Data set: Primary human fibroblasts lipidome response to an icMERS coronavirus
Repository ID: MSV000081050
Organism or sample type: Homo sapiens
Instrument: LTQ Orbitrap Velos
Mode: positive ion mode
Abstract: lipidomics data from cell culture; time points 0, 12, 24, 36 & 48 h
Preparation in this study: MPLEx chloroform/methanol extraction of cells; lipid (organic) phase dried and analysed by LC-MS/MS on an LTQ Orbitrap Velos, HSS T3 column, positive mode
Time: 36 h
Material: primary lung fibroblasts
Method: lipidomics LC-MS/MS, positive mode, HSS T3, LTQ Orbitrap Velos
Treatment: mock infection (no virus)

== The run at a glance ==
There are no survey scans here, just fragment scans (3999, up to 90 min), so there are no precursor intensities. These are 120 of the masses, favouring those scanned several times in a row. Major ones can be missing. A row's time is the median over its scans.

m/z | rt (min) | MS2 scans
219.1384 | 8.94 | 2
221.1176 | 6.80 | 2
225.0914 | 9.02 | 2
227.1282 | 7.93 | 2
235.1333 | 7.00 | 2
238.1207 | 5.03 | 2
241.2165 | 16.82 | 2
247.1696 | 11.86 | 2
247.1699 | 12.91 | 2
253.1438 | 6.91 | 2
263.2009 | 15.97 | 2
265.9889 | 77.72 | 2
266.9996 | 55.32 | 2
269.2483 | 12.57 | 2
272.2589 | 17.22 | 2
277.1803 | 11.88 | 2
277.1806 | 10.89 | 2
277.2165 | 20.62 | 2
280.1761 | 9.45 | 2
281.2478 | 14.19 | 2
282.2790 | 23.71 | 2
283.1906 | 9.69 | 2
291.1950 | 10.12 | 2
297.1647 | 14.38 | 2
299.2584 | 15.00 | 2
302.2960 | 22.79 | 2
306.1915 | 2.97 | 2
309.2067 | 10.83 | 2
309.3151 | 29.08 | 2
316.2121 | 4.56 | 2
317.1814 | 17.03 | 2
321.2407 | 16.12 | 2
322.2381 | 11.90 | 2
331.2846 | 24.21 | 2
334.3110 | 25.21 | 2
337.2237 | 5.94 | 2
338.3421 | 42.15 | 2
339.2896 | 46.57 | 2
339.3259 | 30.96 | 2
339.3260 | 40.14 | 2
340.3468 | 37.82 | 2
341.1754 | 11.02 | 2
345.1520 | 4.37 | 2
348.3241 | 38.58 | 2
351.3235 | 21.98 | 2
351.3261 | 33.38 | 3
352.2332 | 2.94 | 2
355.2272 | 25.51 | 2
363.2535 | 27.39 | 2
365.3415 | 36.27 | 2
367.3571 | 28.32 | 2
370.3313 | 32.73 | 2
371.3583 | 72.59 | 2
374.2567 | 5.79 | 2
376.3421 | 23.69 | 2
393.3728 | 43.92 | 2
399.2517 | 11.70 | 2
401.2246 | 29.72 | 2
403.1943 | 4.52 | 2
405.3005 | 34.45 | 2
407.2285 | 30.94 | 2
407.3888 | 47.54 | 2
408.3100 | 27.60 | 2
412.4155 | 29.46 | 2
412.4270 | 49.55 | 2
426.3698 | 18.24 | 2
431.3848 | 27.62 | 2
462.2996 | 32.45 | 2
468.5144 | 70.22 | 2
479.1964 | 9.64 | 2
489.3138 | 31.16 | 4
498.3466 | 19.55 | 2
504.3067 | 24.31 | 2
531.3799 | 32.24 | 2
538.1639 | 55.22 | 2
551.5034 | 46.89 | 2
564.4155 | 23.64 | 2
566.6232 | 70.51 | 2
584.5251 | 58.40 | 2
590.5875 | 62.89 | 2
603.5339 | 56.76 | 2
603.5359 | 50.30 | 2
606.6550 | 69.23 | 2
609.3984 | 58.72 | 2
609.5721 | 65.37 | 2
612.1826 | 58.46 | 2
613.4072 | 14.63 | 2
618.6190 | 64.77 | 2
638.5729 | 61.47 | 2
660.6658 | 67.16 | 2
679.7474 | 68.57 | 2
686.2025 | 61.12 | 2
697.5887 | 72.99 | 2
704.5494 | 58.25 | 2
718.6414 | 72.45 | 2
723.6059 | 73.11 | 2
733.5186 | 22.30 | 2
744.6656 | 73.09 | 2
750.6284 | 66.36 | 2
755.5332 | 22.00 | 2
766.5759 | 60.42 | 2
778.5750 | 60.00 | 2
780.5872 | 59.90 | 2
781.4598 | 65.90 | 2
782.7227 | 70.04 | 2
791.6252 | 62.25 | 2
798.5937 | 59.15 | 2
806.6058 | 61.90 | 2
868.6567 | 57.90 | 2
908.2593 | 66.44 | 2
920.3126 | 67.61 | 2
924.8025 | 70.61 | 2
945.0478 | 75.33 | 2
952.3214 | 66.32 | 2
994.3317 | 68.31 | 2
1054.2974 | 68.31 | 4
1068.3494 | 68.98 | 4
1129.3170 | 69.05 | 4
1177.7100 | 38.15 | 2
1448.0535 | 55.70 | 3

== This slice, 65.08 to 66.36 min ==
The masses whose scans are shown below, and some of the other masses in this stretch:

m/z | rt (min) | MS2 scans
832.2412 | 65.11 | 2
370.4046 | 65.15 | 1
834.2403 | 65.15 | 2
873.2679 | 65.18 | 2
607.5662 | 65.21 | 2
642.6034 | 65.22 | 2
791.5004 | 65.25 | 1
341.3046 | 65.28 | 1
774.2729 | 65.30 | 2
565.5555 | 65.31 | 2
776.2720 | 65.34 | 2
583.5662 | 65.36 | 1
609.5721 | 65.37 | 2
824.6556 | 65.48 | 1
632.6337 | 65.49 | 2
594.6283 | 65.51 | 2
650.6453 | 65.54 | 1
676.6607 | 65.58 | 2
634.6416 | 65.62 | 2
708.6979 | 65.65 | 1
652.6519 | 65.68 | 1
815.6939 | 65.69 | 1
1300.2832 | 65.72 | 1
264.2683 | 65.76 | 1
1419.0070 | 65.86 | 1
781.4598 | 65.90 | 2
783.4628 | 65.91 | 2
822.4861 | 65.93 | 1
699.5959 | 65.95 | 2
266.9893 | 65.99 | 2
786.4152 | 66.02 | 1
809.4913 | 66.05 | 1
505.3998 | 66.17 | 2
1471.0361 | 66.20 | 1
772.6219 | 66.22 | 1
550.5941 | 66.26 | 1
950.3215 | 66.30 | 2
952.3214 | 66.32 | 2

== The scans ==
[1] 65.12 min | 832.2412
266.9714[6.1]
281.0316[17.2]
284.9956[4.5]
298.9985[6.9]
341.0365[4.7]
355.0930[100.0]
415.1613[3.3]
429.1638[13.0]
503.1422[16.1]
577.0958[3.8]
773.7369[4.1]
Reads as siloxane background ion. A better scan would help confirm this.

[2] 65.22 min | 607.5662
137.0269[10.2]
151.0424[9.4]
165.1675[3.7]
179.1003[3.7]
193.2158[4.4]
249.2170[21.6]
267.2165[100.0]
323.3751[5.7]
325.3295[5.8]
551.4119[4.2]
Ion formula C39H75O4+; adduct and structure open. A better scan would help confirm this.

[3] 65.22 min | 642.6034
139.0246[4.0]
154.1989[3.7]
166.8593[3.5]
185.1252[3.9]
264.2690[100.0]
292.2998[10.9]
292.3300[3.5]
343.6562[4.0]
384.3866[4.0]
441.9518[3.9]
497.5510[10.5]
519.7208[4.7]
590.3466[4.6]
Best ion formula, uncertain: C39H80NO5+. A better scan would help confirm this.
Peak formulas, by exact mass: 292.2998 = C20H38N+; 264.2690 = C18H34N+

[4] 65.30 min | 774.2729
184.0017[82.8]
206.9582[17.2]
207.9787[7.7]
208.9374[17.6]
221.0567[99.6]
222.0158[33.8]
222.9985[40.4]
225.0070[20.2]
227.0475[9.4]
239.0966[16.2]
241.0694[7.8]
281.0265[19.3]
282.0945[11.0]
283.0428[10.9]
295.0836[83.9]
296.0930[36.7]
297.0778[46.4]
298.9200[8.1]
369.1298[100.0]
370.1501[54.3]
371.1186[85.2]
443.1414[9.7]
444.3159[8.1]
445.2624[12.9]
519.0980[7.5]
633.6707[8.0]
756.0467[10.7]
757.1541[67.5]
Reads as siloxane background ion. A better scan would help confirm this.

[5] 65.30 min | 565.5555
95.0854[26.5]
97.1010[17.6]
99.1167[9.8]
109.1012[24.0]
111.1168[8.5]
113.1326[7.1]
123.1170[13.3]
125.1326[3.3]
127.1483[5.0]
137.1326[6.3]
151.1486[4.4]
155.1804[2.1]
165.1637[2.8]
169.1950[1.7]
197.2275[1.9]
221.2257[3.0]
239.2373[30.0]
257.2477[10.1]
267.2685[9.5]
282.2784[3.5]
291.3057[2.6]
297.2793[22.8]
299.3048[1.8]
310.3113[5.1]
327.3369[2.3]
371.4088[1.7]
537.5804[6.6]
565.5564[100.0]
Ranked ion formulas (unconfirmed): C37H73O3+ 0.83. The first would be C37H72O3 as [M+H]+. If C37H73O3+: assigned product ions: 297.2793 C19H37O2+, 291.3057 C21H39+, 267.2685 C18H35O+, 257.2477 C16H33O2+, 239.2373 C16H31O+, 221.2257 C16H29+, 197.2275 C14H29+, 169.1950 C12H25+, 165.1637 C12H21+, 155.1804 C11H23+, 151.1486 C11H19+, 137.1326 C10H17+, 127.1483 C9H19+, 125.1326 C9H17+, 123.1170 C9H15+, 113.1326 C8H17+, 111.1168 C8H15+, 109.1012 C8H13+, 99.1167 C7H15+, 97.1010 C7H13+, 95.0854 C7H11+.

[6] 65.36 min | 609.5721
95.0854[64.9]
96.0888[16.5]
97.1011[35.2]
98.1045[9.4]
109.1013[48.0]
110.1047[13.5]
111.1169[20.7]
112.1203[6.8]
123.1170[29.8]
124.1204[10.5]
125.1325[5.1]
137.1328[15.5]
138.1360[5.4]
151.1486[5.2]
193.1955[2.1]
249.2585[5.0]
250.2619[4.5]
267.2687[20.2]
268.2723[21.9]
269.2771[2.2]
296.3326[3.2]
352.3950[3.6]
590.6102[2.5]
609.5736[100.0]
Best ion formula, uncertain: C39H75O4+. What was isolated is the M+2 isotope of that ion.

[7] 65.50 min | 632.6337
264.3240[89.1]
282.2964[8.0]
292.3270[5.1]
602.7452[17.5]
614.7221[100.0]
Best ion formula, uncertain: C42H82NO2+. A better scan would help confirm this. Some main peaks are unassigned, so the spectrum may be mixed.

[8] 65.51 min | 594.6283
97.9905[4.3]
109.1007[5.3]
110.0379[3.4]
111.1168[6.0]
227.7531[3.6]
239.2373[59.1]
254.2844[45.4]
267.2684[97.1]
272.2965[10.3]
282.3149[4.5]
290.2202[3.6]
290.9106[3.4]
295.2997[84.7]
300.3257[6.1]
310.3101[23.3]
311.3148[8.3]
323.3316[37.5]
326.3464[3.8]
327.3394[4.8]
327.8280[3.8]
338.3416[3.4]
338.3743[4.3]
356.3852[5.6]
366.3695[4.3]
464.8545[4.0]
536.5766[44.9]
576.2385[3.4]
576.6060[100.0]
Small ions: 111.1168 C8H15+, 109.1007 C8H13+.

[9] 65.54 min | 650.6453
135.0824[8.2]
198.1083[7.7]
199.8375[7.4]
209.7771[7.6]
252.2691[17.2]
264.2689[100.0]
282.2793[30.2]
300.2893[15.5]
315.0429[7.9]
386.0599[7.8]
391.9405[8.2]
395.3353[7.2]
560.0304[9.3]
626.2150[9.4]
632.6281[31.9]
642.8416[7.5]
Cer 18:1;O2/24:0, C42H83NO3, [M+H]+; ceramide by its class-specific fragments.
Peak formulas, by exact mass: 300.2893 = C18H38NO2+; 282.2793 = C18H36NO+; 264.2689 = C18H34N+; 252.2691 = C17H34N+

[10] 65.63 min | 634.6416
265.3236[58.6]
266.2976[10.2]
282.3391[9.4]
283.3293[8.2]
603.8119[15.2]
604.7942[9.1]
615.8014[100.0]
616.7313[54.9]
Reads as inorganic or metal-containing ion.

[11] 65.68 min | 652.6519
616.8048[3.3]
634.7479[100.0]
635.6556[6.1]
Best ion formula, uncertain: C42H84NO3+. What was isolated is the M+2 isotope of that ion.

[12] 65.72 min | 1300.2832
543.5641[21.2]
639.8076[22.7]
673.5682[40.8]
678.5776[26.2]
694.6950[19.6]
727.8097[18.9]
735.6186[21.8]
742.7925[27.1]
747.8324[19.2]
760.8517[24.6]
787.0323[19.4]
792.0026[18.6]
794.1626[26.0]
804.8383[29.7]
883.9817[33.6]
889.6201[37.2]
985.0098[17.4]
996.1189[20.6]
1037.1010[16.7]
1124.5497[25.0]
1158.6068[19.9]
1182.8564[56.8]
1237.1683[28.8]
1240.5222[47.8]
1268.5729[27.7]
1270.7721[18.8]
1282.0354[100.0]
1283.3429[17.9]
Best ion formula, uncertain: C84H167N2O6+. Another ion of the same compound would help confirm this. Some main peaks are unassigned, so the spectrum may be mixed.

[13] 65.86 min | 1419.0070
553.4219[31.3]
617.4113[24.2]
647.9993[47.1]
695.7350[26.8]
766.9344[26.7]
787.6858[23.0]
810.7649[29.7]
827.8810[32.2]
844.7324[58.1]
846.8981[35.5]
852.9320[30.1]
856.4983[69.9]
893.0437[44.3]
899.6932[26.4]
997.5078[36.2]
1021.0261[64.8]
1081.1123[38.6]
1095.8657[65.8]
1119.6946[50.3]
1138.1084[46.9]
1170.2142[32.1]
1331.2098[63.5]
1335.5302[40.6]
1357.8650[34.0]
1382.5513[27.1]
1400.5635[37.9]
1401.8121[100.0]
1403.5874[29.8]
Best ion formula, uncertain: C77H146NO17P2+.

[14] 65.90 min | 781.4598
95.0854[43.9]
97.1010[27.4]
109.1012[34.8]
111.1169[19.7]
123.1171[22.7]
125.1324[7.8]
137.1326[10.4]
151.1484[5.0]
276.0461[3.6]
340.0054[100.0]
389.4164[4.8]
Small ions: 137.1326 C10H17+, 125.1324 C9H17+, 123.1171 C9H15+, 111.1169 C8H15+, 109.1012 C8H13+, 97.1010 C7H13+, 95.0854 C7H11+.

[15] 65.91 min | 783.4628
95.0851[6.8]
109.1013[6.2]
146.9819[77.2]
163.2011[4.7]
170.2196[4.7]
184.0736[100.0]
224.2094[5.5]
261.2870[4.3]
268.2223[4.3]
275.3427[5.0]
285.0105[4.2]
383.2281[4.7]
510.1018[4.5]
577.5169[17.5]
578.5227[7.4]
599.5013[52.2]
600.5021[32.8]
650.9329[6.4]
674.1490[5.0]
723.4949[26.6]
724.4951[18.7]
Small ions: 109.1013 C8H13+, 95.0851 C7H11+.

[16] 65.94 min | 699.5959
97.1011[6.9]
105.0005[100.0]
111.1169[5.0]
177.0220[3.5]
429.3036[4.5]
Best ion formula, uncertain: C42H83O5S+.
Structure candidates for C42H82O5S [M+H]+, most likely first: octadecyl 3-(3-octadecoxy-3-oxopropyl)sulfinylpropanoate, CCCCCCCCCCCCCCCCCCOC(=O)CCS(=O)CCC(=O)OCCCCCCCCCCCCCCCCCC (0.23); CC(C)CCCCCCCCCCCCCCCOC(=O)CC[S+]([O-])CCC(=O)OCCCCCCCCCCCCCCCC(C)C (in silico) (0.03); not listed (0.74)
Peak formulas, by exact mass: 429.3036 = C24H45O4S+; 111.1169 = C8H15+; 105.0005 = C3H5O2S+; 97.1011 = C7H13+

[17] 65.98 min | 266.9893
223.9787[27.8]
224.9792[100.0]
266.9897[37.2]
Reads as inorganic or metal-containing ion.

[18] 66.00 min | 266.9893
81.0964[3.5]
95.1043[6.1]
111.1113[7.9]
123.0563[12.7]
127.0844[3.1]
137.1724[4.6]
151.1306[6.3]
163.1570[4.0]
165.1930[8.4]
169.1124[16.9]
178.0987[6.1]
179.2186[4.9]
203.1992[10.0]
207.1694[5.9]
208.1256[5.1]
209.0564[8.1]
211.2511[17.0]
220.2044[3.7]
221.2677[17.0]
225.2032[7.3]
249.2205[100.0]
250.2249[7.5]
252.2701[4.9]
Reads as inorganic or metal-containing ion. A better scan would help confirm this.

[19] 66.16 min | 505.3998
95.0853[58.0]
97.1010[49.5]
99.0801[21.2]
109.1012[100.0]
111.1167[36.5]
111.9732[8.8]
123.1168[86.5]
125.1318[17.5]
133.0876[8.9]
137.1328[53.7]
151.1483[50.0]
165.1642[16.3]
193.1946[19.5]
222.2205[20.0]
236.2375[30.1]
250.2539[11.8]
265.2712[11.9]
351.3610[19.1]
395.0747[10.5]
Ranked ion formulas (unconfirmed): C30H53N2O4+ 0.85. The first would be C30H52N2O4 as [M+H]+. If C30H53N2O4+: peaks explained: 351.3610 C24H47O+, 250.2539 C17H32N+, 236.2375 C16H30N+, 193.1946 C14H25+, 165.1642 C12H21+, 151.1483 C11H19+, 137.1328 C10H17+, 125.1318 C9H17+, 123.1168 C9H15+, 111.1167 C8H15+, 109.1012 C8H13+, 99.0801 C6H11O+, 97.1010 C7H13+, 95.0853 C7H11+.

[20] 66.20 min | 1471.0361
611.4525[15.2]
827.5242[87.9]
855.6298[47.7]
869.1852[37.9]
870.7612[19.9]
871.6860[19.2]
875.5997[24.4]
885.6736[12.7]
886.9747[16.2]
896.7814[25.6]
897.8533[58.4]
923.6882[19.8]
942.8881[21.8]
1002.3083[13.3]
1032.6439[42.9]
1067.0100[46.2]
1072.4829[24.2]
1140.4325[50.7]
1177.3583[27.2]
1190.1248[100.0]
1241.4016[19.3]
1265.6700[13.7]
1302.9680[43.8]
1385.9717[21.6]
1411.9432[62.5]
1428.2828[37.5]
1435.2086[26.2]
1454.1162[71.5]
Best ion formula, uncertain: C81H150NO17P2+. Some main peaks are unassigned, so the spectrum may be mixed.

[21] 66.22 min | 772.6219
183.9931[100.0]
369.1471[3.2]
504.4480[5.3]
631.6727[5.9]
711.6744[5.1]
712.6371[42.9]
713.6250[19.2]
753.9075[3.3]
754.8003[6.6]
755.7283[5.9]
A weak lead: PC O-36:2, C44H86NO7P, [M+H]+. A better scan would help confirm this.
Peak formulas, by exact mass: 183.9931 = C7H5O4P+•

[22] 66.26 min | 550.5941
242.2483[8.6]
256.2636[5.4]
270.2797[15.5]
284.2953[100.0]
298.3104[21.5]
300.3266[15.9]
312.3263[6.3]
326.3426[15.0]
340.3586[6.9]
Ranked ion formulas (unconfirmed): C37H76NO+ 0.79. The first would be C37H75NO as [M+H]+. If C37H76NO+: assigned ions: 340.3586 C22H46NO+, 326.3426 C21H44NO+, 312.3263 C20H42NO+, 300.3266 C19H42NO+, 298.3104 C19H40NO+, 284.2953 C18H38NO+, 270.2797 C17H36NO+, 256.2636 C16H34NO+, 242.2483 C15H32NO+.

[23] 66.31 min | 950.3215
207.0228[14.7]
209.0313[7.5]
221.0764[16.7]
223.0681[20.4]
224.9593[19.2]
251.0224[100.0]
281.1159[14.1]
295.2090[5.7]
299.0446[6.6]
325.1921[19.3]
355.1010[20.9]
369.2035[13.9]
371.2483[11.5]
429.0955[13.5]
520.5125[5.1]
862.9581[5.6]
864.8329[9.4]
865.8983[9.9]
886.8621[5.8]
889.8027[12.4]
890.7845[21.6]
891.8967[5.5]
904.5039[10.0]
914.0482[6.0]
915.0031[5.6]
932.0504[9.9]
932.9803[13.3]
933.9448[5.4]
Reads as siloxane background ion. A better scan would help confirm this.

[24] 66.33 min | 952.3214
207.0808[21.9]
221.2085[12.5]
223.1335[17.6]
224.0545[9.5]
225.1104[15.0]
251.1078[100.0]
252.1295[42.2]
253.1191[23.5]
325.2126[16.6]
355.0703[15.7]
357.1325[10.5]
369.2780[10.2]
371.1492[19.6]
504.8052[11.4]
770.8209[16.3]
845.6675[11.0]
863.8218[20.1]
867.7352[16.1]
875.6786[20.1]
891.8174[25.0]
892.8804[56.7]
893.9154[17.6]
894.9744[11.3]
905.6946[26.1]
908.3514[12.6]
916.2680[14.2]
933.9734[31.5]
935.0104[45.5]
Reads as siloxane background ion. A better scan would help confirm this.

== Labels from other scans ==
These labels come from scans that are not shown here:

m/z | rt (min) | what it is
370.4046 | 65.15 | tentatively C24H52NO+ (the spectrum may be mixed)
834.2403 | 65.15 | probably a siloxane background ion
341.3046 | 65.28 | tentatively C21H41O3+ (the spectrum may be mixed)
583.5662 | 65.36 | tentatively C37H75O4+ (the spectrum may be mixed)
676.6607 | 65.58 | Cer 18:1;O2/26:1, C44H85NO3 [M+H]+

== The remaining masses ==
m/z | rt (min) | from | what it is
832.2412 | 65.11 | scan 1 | probably a siloxane background ion
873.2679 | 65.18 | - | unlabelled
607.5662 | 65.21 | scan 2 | probably C39H75O4+
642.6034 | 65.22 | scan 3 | tentatively C39H80NO5+
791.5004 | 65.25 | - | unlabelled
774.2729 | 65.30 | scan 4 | probably a siloxane background ion
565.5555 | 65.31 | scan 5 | unlabelled
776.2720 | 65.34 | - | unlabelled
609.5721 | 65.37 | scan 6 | perhaps an isotope peak of C39H75O4+
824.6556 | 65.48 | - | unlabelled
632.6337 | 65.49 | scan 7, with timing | probably [M+H-H2O]+ of the molecule that gives 650.6453 (Cer 18:1;O2/24:0)
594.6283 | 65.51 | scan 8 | unlabelled
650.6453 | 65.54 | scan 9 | Cer 18:1;O2/24:0, C42H83NO3 [M+H]+
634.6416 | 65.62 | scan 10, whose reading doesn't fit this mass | unlabelled
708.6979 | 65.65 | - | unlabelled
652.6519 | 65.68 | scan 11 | perhaps an isotope peak of C42H84NO3+
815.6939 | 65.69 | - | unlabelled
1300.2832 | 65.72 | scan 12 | tentatively C84H167N2O6+ (the spectrum may be mixed)
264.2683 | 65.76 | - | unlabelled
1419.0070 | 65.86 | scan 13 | tentatively C77H146NO17P2+
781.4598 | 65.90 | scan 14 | unlabelled
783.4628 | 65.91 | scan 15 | unlabelled
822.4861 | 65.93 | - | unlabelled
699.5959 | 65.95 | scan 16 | tentatively C42H83O5S+
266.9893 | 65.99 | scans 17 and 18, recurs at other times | probably an inorganic or metal-containing ion (perhaps background, or a peak's tail)
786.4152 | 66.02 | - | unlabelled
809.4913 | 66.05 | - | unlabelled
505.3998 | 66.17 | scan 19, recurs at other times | unlabelled (perhaps background, or a peak's tail)
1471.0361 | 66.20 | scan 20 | tentatively C81H150NO17P2+ (the spectrum may be mixed)
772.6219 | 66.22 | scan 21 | tentatively PC O-36:2, C44H86NO7P [M+H]+
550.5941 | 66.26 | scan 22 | unlabelled
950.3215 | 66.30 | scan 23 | probably a siloxane background ion
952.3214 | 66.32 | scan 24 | probably a siloxane background ion

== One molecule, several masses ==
- At 65.54 min, 2 masses probably come from one molecule, Cer 18:1;O2/24:0 (C42H83NO3): 650.6453 [M+H]+ and 632.6337 [M+H-H2O]+.